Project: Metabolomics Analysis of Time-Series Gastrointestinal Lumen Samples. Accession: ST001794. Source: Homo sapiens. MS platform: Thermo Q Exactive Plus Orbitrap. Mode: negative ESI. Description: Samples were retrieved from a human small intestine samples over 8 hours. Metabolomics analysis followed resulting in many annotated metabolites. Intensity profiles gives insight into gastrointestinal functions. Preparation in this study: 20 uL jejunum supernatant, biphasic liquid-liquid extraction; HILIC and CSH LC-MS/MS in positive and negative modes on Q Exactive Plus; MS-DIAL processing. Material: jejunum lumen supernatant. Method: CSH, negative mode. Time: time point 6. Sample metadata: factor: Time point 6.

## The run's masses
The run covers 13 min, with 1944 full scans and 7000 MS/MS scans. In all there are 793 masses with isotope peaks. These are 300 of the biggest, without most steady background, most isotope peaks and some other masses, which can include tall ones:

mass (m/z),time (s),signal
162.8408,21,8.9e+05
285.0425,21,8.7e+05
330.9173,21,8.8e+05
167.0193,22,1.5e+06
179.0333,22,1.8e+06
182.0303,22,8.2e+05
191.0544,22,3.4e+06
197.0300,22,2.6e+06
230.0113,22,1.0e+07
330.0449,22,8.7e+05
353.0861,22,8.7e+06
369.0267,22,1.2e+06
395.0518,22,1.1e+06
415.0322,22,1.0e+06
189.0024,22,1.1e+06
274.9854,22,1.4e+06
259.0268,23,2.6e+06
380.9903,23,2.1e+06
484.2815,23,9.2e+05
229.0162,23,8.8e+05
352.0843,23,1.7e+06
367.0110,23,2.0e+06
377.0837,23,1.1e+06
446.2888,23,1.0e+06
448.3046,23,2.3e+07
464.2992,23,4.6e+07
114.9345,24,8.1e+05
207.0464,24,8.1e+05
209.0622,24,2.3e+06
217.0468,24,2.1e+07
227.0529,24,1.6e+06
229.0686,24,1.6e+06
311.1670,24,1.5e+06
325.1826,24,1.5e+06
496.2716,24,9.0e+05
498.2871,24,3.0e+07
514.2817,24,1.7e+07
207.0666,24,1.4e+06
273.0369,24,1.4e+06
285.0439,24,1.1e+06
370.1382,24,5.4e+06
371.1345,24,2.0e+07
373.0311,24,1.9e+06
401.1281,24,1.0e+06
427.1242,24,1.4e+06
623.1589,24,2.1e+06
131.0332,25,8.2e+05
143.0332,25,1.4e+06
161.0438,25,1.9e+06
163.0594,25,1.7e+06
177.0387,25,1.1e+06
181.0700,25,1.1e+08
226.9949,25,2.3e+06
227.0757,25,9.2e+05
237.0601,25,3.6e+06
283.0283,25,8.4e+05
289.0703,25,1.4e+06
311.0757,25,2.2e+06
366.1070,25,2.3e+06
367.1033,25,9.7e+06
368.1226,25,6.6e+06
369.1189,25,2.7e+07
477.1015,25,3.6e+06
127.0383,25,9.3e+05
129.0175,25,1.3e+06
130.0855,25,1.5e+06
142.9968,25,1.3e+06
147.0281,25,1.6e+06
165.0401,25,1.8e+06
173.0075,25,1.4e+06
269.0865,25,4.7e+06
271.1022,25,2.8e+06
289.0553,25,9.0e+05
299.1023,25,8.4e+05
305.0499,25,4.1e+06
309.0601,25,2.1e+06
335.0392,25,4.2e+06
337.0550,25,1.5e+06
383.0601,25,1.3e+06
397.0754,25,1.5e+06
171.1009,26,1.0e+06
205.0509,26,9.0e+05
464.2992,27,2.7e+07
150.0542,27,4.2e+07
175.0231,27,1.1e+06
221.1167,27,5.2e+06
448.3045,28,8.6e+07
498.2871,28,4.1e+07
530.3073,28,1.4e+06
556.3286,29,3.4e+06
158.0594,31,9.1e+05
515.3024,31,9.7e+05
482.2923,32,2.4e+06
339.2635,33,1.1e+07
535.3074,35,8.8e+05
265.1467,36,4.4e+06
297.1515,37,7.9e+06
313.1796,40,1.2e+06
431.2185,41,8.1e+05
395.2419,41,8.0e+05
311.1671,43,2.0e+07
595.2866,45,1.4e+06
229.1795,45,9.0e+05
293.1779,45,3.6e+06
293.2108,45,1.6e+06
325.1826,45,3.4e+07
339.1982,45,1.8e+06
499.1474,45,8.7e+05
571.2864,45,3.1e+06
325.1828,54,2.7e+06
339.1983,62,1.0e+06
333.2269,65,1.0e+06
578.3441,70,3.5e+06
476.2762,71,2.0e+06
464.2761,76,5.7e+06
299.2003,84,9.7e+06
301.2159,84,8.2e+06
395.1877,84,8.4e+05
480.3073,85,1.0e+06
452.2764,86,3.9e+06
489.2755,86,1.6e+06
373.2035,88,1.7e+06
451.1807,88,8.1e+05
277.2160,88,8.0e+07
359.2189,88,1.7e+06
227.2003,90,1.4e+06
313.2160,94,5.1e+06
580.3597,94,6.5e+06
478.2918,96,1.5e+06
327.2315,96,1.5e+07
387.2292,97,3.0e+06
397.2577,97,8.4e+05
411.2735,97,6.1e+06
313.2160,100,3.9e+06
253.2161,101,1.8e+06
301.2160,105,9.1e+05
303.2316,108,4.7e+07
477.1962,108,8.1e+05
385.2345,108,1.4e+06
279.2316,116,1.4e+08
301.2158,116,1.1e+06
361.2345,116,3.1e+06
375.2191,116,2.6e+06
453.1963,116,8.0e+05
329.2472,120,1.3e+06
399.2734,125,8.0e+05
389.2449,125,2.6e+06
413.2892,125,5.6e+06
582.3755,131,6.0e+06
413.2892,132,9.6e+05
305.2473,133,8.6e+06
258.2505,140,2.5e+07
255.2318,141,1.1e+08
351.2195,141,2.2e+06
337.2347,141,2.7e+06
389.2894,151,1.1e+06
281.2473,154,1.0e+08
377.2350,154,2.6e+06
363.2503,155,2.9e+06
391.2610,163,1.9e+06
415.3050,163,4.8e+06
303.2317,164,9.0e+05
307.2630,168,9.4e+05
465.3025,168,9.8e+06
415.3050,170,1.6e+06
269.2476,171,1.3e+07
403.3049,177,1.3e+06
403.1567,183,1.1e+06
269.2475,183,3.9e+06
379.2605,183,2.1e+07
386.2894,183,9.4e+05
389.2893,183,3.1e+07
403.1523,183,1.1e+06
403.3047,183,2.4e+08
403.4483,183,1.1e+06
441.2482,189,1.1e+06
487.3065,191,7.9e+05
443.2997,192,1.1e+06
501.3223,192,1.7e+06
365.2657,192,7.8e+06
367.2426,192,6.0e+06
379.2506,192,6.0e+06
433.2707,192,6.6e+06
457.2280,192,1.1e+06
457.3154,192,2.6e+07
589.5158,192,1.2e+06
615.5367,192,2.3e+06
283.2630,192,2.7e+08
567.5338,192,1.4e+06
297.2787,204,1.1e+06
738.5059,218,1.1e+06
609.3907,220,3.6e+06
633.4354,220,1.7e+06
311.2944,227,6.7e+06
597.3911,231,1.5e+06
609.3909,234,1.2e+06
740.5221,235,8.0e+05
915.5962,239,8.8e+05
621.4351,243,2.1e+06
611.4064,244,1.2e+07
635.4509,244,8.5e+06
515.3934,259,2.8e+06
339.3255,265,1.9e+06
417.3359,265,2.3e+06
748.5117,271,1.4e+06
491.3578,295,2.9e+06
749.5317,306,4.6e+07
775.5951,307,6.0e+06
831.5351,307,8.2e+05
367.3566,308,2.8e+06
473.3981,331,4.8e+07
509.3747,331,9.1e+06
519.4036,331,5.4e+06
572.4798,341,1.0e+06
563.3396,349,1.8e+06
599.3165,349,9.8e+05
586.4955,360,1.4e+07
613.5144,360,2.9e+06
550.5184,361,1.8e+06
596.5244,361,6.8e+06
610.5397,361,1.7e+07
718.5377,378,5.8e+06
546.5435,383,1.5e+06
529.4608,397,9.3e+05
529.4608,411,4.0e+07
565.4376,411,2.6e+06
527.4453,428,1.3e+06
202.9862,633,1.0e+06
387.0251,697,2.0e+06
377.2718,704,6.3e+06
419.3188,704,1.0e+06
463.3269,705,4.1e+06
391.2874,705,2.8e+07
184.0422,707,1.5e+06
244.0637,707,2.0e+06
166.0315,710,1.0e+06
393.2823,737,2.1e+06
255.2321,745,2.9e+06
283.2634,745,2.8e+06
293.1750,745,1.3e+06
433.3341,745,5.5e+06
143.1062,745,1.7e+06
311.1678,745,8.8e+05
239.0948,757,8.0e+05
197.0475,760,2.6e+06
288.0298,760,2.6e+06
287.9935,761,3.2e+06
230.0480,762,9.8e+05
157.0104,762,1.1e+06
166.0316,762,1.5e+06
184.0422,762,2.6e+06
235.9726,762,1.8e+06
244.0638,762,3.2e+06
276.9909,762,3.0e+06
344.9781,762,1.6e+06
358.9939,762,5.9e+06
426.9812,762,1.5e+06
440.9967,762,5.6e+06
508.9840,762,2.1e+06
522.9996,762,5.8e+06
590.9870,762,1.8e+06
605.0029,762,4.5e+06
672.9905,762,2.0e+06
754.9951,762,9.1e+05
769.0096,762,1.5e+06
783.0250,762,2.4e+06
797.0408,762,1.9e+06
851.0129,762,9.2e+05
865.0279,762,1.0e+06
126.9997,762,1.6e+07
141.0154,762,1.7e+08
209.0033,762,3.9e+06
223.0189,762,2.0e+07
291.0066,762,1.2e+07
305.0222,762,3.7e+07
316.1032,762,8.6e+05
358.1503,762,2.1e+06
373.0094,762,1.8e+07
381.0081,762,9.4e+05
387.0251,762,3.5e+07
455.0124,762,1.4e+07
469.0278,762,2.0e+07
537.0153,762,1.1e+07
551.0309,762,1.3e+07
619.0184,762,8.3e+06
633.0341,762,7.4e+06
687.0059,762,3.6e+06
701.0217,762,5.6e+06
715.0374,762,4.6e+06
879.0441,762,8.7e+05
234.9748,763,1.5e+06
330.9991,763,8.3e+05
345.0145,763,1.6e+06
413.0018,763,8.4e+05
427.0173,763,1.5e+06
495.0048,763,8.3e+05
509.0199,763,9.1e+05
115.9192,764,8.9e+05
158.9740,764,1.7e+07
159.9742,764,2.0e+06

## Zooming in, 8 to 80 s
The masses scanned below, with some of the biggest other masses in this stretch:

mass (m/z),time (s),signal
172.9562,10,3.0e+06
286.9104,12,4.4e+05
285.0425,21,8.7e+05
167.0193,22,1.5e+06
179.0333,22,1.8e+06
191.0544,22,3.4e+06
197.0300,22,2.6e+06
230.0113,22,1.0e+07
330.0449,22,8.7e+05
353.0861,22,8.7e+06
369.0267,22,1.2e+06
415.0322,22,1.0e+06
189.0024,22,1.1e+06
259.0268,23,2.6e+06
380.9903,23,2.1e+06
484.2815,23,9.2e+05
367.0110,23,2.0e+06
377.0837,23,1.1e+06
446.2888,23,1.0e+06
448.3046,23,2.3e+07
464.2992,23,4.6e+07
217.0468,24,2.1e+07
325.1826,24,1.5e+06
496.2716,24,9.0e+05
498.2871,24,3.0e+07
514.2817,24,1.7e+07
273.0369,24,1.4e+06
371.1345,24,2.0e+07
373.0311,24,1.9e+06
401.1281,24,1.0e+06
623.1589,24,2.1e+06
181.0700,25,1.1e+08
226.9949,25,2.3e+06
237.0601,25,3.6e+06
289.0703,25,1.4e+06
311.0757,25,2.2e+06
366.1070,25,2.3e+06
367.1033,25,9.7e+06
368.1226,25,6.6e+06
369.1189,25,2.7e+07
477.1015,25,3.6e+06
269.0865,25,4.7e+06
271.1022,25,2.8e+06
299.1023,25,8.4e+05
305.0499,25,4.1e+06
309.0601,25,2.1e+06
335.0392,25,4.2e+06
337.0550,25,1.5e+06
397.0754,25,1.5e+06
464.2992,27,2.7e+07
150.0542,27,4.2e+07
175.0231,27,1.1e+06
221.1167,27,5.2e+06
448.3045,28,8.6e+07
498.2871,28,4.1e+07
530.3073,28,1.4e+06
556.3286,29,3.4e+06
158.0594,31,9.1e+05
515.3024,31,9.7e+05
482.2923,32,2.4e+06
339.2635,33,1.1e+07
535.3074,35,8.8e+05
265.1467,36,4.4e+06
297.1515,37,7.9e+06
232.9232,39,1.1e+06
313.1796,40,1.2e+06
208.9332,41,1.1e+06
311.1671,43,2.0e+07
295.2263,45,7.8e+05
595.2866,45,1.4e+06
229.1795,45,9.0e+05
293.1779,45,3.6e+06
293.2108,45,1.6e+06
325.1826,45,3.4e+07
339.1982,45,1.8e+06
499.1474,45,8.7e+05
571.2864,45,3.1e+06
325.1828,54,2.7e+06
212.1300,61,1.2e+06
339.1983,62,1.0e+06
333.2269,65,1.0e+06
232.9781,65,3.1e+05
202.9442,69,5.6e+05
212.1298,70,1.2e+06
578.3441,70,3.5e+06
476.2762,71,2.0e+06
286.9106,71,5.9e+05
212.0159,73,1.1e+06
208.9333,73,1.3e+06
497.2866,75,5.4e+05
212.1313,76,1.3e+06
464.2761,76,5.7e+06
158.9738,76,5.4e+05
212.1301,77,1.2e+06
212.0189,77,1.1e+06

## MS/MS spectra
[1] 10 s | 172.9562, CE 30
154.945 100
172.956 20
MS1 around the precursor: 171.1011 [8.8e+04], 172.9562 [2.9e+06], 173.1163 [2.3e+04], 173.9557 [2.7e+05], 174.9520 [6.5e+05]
The ion is C7H3Cl2O-. Possibly formed in the source.

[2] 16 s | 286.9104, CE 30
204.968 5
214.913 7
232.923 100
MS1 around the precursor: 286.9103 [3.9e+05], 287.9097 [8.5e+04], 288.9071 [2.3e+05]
Reads as metal adduct ion.

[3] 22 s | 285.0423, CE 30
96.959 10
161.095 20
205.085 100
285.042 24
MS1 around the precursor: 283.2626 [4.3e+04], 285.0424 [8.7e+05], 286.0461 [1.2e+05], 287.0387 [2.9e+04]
The ion is C12H13O6S-. Likely class: Organic sulfuric acids and derivatives.
Peak formulas, by exact mass: 96.959 HO4S-; 161.095 C11H13O-; 205.085 C12H13O3-; 285.042 C12H13O6S- precursor

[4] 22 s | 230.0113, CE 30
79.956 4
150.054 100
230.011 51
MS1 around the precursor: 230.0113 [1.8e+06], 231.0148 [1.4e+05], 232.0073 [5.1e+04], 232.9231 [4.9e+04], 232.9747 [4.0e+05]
Best structure, with high confidence: Paracetamol sulfate, CC(=O)Nc1ccc(OS(=O)(=O)O)cc1 (C8H9NO5S, [M-H]-).
Peak formulas, by exact mass: 150.054 C8H8NO2- from *Oc1ccc(NC(C)=O)cc1; 230.011 C8H8NO5S- precursor
Chance of each structure for C8H9NO5S [M-H]-: Paracetamol sulfate, CC(=O)Nc1ccc(OS(=O)(=O)O)cc1 96%; none of these 4%

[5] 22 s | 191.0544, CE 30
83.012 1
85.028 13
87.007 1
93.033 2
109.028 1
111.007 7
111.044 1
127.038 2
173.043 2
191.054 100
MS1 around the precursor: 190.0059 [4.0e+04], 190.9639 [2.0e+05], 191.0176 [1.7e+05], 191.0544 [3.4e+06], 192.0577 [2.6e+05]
The ion is C7H11O6-. This scan alone may not settle the call.

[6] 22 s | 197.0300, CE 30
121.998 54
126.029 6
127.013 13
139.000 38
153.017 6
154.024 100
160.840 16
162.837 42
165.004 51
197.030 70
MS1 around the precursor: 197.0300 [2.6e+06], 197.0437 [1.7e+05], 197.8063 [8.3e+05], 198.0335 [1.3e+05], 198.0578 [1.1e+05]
Ion formula probably C6H5N4O4-. This scan alone may not settle the call.

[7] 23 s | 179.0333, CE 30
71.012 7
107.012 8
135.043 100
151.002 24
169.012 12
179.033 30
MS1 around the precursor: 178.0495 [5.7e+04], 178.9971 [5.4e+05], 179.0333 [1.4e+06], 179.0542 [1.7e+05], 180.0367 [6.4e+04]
C9H7O4-; most likely C9H8O4 as [M-H]-. No structure assigned. This scan alone may not settle the call.
Peak formulas, by exact mass: 135.043 C8H7O2-; 179.033 C9H7O4- precursor

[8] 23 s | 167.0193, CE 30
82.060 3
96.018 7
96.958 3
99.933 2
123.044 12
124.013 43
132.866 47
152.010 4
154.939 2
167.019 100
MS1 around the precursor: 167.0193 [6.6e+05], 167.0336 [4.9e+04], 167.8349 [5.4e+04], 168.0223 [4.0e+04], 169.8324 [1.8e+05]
The ion is C5H3N4O3-. This scan alone may not settle the call.

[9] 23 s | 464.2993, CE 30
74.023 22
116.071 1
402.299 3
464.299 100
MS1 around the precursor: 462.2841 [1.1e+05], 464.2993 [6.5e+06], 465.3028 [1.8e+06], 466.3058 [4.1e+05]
The ion is C26H42NO6-.

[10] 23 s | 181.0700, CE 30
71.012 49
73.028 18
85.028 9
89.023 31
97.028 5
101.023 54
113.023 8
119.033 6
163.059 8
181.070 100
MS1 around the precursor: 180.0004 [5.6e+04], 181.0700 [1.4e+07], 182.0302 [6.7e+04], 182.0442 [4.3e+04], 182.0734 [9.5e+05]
Ion formula probably C6H13O6-. Possibly formed in the source. Some main peaks are unassigned, so the spectrum may be mixed.

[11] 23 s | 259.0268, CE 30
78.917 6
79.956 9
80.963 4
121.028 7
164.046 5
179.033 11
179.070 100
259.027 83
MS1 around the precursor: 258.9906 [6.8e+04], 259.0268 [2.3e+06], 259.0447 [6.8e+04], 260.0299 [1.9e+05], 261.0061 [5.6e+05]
C10H11O6S-; most likely C10H12O6S as [M-H]-. No structure assigned. Likely class: Organic sulfuric acids and derivatives.
Peak formulas, by exact mass: 179.033 C9H7O4-; 179.070 C10H11O3-; 259.027 C10H11O6S- precursor
Chance of each structure for C10H12O6S [M-H]-: CC(=O)CCc1ccc(O)c(OS(=O)(=O)O)c1 (in silico) 13%; CC(=O)CCc1ccc(OS(=O)(=O)O)c(O)c1 (in silico) 10%; none of these 77%

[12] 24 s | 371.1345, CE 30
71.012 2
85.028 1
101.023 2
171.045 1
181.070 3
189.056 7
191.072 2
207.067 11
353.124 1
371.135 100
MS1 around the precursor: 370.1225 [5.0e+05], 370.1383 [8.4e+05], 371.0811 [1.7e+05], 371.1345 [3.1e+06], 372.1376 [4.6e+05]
Ion formula probably C14H24FO10-.
Peak formulas, by exact mass: 171.045 C8H8FO3-; 181.070 C6H13O6-; 189.056 C8H10FO4-; 191.072 C8H12FO4-; 207.067 C8H12FO5-; 353.124 C14H22FO9-; 371.135 C14H24FO10- precursor

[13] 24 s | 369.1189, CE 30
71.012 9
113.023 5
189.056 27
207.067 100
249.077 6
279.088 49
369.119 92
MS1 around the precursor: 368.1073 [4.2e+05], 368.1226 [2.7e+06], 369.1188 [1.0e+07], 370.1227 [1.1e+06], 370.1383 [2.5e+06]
Precursor loses C6H10O5 to 207.067, C6H12O6 to 189.056. Formula: undetermined. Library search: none.

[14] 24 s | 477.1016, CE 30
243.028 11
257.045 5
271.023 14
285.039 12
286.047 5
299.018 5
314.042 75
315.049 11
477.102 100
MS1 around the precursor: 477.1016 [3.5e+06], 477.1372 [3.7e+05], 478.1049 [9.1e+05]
Isorhamnetin-3-O-glucoside, C22H22O12, [M-H]-, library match (level 2). SMILES COc1cc(-c2oc3cc(O)cc(O)c3c(=O)c2OC2OC(CO)C(O)C(O)C2O)ccc1O Stereochemistry is not determined.
Peak formulas, by exact mass: 243.028 C13H7O5-; 257.045 C14H9O5-; 285.039 C15H9O6-; 314.042 C16H10O7-•; 315.049 C16H11O7-; 477.102 C22H21O12- precursor

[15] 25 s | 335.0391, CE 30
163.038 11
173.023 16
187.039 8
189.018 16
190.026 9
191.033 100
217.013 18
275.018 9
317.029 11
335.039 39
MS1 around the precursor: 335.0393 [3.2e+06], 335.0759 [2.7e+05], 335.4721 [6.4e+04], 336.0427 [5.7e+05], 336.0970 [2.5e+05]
C15H11O9-; most likely C15H12O9 as [M-H]-. No structure assigned.
Peak formulas, by exact mass: 163.038 C9H7O3-; 187.039 C11H7O3-; 191.033 C10H7O4-; 275.018 C13H7O7-; 317.029 C15H9O8-; 335.039 C15H11O9- precursor

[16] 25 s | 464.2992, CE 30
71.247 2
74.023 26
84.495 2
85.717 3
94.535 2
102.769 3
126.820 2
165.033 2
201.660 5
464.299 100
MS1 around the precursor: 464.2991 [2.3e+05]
The ion is C26H42NO6-. This scan alone may not settle the call.

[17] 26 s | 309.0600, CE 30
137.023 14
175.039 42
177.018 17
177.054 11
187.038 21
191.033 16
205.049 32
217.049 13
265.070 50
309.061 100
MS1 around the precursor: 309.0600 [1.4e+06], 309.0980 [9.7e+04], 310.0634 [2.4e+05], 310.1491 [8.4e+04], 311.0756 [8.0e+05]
C14H13O8-; most likely C14H14O8 as [M-H]-. No structure assigned.
Peak formulas, by exact mass: 137.023 C7H5O3-; 175.039 C10H7O3-; 177.018 C9H5O4-; 177.054 C10H9O3-; 187.038 C11H7O3-; 191.033 C10H7O4-; 205.049 C11H9O4-; 217.049 C12H9O4-; 265.070 C13H13O6-; 309.061 C14H13O8- precursor

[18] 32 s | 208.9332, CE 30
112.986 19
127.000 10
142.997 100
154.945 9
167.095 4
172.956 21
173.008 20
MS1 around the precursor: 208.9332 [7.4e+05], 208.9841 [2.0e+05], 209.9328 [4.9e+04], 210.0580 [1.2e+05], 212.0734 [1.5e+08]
Ion formula probably C7H4Cl3O-. This scan alone may not settle the call. Some main peaks are unassigned, so the spectrum may be mixed.

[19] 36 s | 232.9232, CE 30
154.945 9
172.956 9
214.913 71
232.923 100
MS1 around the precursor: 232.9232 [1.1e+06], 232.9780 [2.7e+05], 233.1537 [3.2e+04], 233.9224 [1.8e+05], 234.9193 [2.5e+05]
Reads as inorganic or metal-containing ion.

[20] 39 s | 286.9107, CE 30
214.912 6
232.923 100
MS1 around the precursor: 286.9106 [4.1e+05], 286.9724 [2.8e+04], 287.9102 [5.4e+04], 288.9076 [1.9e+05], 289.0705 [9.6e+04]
Reads as metal adduct ion.

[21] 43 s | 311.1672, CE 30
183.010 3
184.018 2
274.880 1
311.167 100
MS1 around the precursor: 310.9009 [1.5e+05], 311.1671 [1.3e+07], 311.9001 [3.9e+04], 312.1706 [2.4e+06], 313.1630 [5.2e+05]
C17H27O3S-; most likely C17H28O3S as [M-H]-. No structure assigned.
Peak formulas, by exact mass: 183.010 C8H7O3S-; 184.018 C8H8O3S-•; 311.167 C17H27O3S- precursor
Chance of each structure for C17H28O3S [M-H]-: 4-undecan-2-ylbenzenesulfonic acid, CCCCCCCCCC(C)c1ccc(S(=O)(=O)O)cc1 8%; 4-undecan-3-ylbenzenesulfonic acid, CCCCCCCCC(CC)c1ccc(S(=O)(=O)O)cc1 6%; none of these 86%

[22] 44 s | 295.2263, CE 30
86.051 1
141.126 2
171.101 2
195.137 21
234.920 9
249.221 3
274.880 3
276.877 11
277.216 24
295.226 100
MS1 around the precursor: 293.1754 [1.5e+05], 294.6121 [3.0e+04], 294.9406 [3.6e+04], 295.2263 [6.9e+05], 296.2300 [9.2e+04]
The ion is C18H31O3-.
Peak formulas, by exact mass: 171.101 C9H15O3-; 195.137 C12H19O2-; 249.221 C17H29O-; 277.216 C18H29O2-; 295.226 C18H31O3- precursor

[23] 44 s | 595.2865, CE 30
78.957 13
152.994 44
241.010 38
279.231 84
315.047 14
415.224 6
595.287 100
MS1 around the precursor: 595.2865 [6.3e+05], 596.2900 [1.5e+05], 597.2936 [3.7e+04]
Fragments are those of a lysophosphatidylinositol. Mass fits LPI 18:2, C27H49O12P, as [M-H]-.
Peak formulas, by exact mass: 152.994 C3H6O5P-; 241.010 C6H10O8P-; 279.231 C18H31O2-; 315.047 C9H16O10P-; 415.224 C21H36O6P-; 595.287 C27H48O12P- precursor

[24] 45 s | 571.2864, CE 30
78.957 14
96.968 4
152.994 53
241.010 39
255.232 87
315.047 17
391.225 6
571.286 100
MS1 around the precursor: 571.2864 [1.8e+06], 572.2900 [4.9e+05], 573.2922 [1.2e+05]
Fragments are those of a lysophosphatidylinositol. Mass fits LPI 16:0, C25H49O12P, as [M-H]-. Branching and the place of the chain on the backbone are not determined.
Peak formulas, by exact mass: 152.994 C3H6O5P-; 241.010 C6H10O8P-; 255.232 C16H31O2-; 315.047 C9H16O10P-; 391.225 C19H36O6P-; 571.286 C25H48O12P- precursor

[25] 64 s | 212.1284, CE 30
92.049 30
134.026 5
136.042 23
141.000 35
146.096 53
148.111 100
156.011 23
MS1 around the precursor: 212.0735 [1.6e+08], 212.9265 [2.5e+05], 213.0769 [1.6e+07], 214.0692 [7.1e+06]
Precursor loses CH2O2 + H2O to 148.111. Formula: undetermined. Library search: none. The spectrum may be mixed.

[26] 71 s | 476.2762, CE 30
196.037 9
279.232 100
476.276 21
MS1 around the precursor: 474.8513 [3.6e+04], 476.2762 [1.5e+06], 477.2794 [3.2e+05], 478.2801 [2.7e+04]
Level 3: LPE 18:2 | C23H44NO7P | [M-H]-.
Peak formulas, by exact mass: 196.037 C5H11NO5P-; 279.232 C18H31O2-; 476.276 C23H43NO7P- precursor

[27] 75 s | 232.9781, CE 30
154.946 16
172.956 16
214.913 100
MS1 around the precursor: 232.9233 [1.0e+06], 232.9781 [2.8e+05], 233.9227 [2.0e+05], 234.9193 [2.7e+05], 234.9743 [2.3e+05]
Reads as inorganic or metal-containing ion. The spectrum may be mixed.

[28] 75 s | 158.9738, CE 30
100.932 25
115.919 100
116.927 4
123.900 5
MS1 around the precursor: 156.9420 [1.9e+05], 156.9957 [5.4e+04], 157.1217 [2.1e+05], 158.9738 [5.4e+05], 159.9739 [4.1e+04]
Reads as inorganic or metal-containing ion.

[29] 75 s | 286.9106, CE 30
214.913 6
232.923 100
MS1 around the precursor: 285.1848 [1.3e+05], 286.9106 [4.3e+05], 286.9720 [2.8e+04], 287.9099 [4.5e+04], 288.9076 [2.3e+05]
Reads as inorganic or metal-containing ion. This scan alone may not settle the call.

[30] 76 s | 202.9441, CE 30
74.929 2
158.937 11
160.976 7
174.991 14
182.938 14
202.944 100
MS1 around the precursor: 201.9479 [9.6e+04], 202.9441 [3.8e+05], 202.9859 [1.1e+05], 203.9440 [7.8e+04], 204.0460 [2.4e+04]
Reads as inorganic or metal-containing ion.

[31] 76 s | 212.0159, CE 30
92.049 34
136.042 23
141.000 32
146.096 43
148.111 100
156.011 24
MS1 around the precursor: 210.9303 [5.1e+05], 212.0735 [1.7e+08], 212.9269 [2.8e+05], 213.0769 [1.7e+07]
Formula: undetermined. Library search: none. The spectrum may be mixed.

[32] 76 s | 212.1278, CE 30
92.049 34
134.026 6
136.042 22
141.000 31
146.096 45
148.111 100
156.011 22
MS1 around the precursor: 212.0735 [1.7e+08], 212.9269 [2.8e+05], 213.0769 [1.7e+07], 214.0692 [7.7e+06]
Precursor loses CH2O2 + H2O to 148.111. Formula: undetermined. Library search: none. The spectrum may be mixed.

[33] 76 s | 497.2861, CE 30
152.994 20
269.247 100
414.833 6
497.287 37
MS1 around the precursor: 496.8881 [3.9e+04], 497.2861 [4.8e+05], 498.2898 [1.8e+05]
Level 3: LPG 17:0 | C23H47O9P | [M-H]-.
Peak formulas, by exact mass: 152.994 C3H6O5P-; 269.247 C17H33O2-; 497.287 C23H46O9P- precursor

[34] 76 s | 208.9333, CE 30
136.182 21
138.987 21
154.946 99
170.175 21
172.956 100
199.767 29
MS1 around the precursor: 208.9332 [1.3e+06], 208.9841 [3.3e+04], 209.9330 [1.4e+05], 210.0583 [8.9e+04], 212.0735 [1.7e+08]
Ion formula probably C7H4Cl3O-. This scan alone may not settle the call.

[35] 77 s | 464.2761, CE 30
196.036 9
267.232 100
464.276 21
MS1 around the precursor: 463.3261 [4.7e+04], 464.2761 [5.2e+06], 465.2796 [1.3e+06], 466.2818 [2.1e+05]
Lipid: LPE 17:1 (C22H44NO7P, [M-H]-).
Peak formulas, by exact mass: 196.036 C5H11NO5P-; 267.232 C17H31O2-; 464.276 C22H43NO7P- precursor

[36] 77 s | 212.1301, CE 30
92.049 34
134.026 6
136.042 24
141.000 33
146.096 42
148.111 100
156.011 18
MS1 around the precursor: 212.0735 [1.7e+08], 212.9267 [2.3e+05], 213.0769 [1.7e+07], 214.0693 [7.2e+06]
Formula: undetermined. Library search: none. The spectrum may be mixed.

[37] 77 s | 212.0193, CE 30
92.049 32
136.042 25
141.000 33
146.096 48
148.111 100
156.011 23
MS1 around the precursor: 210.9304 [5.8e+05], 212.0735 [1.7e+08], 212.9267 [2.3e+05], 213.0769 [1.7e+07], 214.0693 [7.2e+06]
Formula: undetermined. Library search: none. The spectrum may be mixed.

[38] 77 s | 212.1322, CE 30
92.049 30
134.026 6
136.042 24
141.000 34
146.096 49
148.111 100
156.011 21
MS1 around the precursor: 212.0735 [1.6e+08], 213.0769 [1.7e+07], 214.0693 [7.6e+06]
Formula: undetermined. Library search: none. The spectrum may be mixed.

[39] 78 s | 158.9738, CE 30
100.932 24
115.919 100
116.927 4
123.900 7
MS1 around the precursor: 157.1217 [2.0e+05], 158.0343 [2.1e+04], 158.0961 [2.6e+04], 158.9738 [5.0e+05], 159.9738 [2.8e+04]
Reads as inorganic or metal-containing ion.

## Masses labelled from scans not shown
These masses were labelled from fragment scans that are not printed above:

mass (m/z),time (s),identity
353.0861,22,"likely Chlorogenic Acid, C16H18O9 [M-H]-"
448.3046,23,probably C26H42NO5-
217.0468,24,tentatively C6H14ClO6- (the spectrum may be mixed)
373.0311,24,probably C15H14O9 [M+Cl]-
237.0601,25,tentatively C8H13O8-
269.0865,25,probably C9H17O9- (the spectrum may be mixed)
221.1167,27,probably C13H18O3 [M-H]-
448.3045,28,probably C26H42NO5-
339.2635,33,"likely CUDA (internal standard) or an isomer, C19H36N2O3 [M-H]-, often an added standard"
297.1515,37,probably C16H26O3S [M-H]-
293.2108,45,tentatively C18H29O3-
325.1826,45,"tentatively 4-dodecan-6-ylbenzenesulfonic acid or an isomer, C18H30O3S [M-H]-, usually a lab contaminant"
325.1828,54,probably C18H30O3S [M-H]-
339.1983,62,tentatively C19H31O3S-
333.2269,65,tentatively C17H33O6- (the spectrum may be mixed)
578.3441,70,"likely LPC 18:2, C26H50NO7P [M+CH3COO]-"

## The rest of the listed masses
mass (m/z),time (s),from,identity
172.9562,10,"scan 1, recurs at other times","probably C7H3Cl2O- (perhaps background, or a peak's tail)"
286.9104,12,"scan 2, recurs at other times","probably a metal adduct ion (perhaps background, or a peak's tail)"
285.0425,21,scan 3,C12H13O6S-
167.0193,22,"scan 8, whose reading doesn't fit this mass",unknown
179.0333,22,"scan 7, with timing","C9H7O4-, probably an in-source fragment of the molecule that gives 259.0268 (C10H12O6S)"
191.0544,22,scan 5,probably C7H11O6-
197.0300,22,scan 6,tentatively C6H5N4O4-
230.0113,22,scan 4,"Paracetamol sulfate, C8H9NO5S [M-H]-"
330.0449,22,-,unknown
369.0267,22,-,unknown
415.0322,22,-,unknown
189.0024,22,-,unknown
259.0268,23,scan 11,probably C10H12O6S [M-H]-
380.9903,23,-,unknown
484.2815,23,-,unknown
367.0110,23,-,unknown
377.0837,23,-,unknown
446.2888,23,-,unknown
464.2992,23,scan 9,probably C26H42NO6-
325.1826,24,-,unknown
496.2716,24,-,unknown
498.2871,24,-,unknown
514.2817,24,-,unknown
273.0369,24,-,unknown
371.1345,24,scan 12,tentatively C14H24FO10-
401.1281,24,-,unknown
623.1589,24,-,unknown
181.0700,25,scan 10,tentatively C6H13O6- (the spectrum may be mixed)
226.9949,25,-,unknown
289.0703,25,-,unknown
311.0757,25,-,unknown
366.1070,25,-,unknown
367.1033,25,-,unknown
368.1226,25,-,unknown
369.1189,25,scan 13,unknown
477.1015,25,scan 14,"putatively Isorhamnetin-3-O-glucoside or an isomer, C22H22O12 [M-H]-"
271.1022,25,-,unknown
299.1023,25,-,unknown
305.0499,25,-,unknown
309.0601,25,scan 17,probably C14H14O8 [M-H]-
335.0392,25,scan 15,probably C15H12O9 [M-H]-
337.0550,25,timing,probably [M-H]- of the molecule that gives 373.0311 (C15H14O9)
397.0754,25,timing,probably [M+CH3COO]- of the molecule that gives 373.0311 (C15H14O9)
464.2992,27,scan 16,probably C26H42NO6-
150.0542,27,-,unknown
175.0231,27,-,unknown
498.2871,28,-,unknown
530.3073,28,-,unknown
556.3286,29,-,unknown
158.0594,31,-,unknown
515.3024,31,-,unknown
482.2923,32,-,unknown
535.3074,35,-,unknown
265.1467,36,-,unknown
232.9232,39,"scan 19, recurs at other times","probably an inorganic or metal-containing ion (perhaps background, or a peak's tail)"
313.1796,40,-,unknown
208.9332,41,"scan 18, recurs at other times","tentatively C7H4Cl3O- (the spectrum may be mixed) (perhaps background, or a peak's tail)"
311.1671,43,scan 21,probably C17H28O3S [M-H]-
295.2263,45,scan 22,C18H31O3-
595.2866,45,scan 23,"LPI 18:2, C27H49O12P [M-H]-"
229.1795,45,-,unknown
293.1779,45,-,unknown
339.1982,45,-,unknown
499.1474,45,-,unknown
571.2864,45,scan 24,"LPI 16:0, C25H49O12P [M-H]-"
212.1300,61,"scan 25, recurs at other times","unknown (perhaps background, or a peak's tail)"
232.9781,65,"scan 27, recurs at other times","probably an inorganic or metal-containing ion (perhaps background, or a peak's tail)"
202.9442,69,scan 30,probably an inorganic or metal-containing ion
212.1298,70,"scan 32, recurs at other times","unknown (perhaps background, or a peak's tail)"
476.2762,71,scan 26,"LPE 18:2, C23H44NO7P [M-H]-"
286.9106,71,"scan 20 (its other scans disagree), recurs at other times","probably a metal adduct ion (perhaps background, or a peak's tail)"
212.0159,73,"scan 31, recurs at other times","unknown (perhaps background, or a peak's tail)"
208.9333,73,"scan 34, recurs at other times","tentatively C7H4Cl3O- (perhaps background, or a peak's tail)"
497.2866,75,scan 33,"LPG 17:0, C23H47O9P [M-H]-"
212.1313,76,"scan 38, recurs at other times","unknown (perhaps background, or a peak's tail)"
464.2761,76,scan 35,"LPE 17:1, C22H44NO7P [M-H]-"
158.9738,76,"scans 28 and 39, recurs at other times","probably an inorganic or metal-containing ion (perhaps background, or a peak's tail)"
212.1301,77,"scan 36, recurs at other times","unknown (perhaps background, or a peak's tail)"
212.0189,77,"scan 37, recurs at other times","unknown (perhaps background, or a peak's tail)"

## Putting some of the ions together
- At 23 s, 2 masses probably come from one molecule, C10H12O6S: 259.0268 [M-H]- and 179.0333 fragment.
- At 24 s, 3 masses probably come from one molecule, C15H14O9: 373.0311 [M+Cl]-, 337.0550 [M-H]- and 397.0754 [M+CH3COO]-.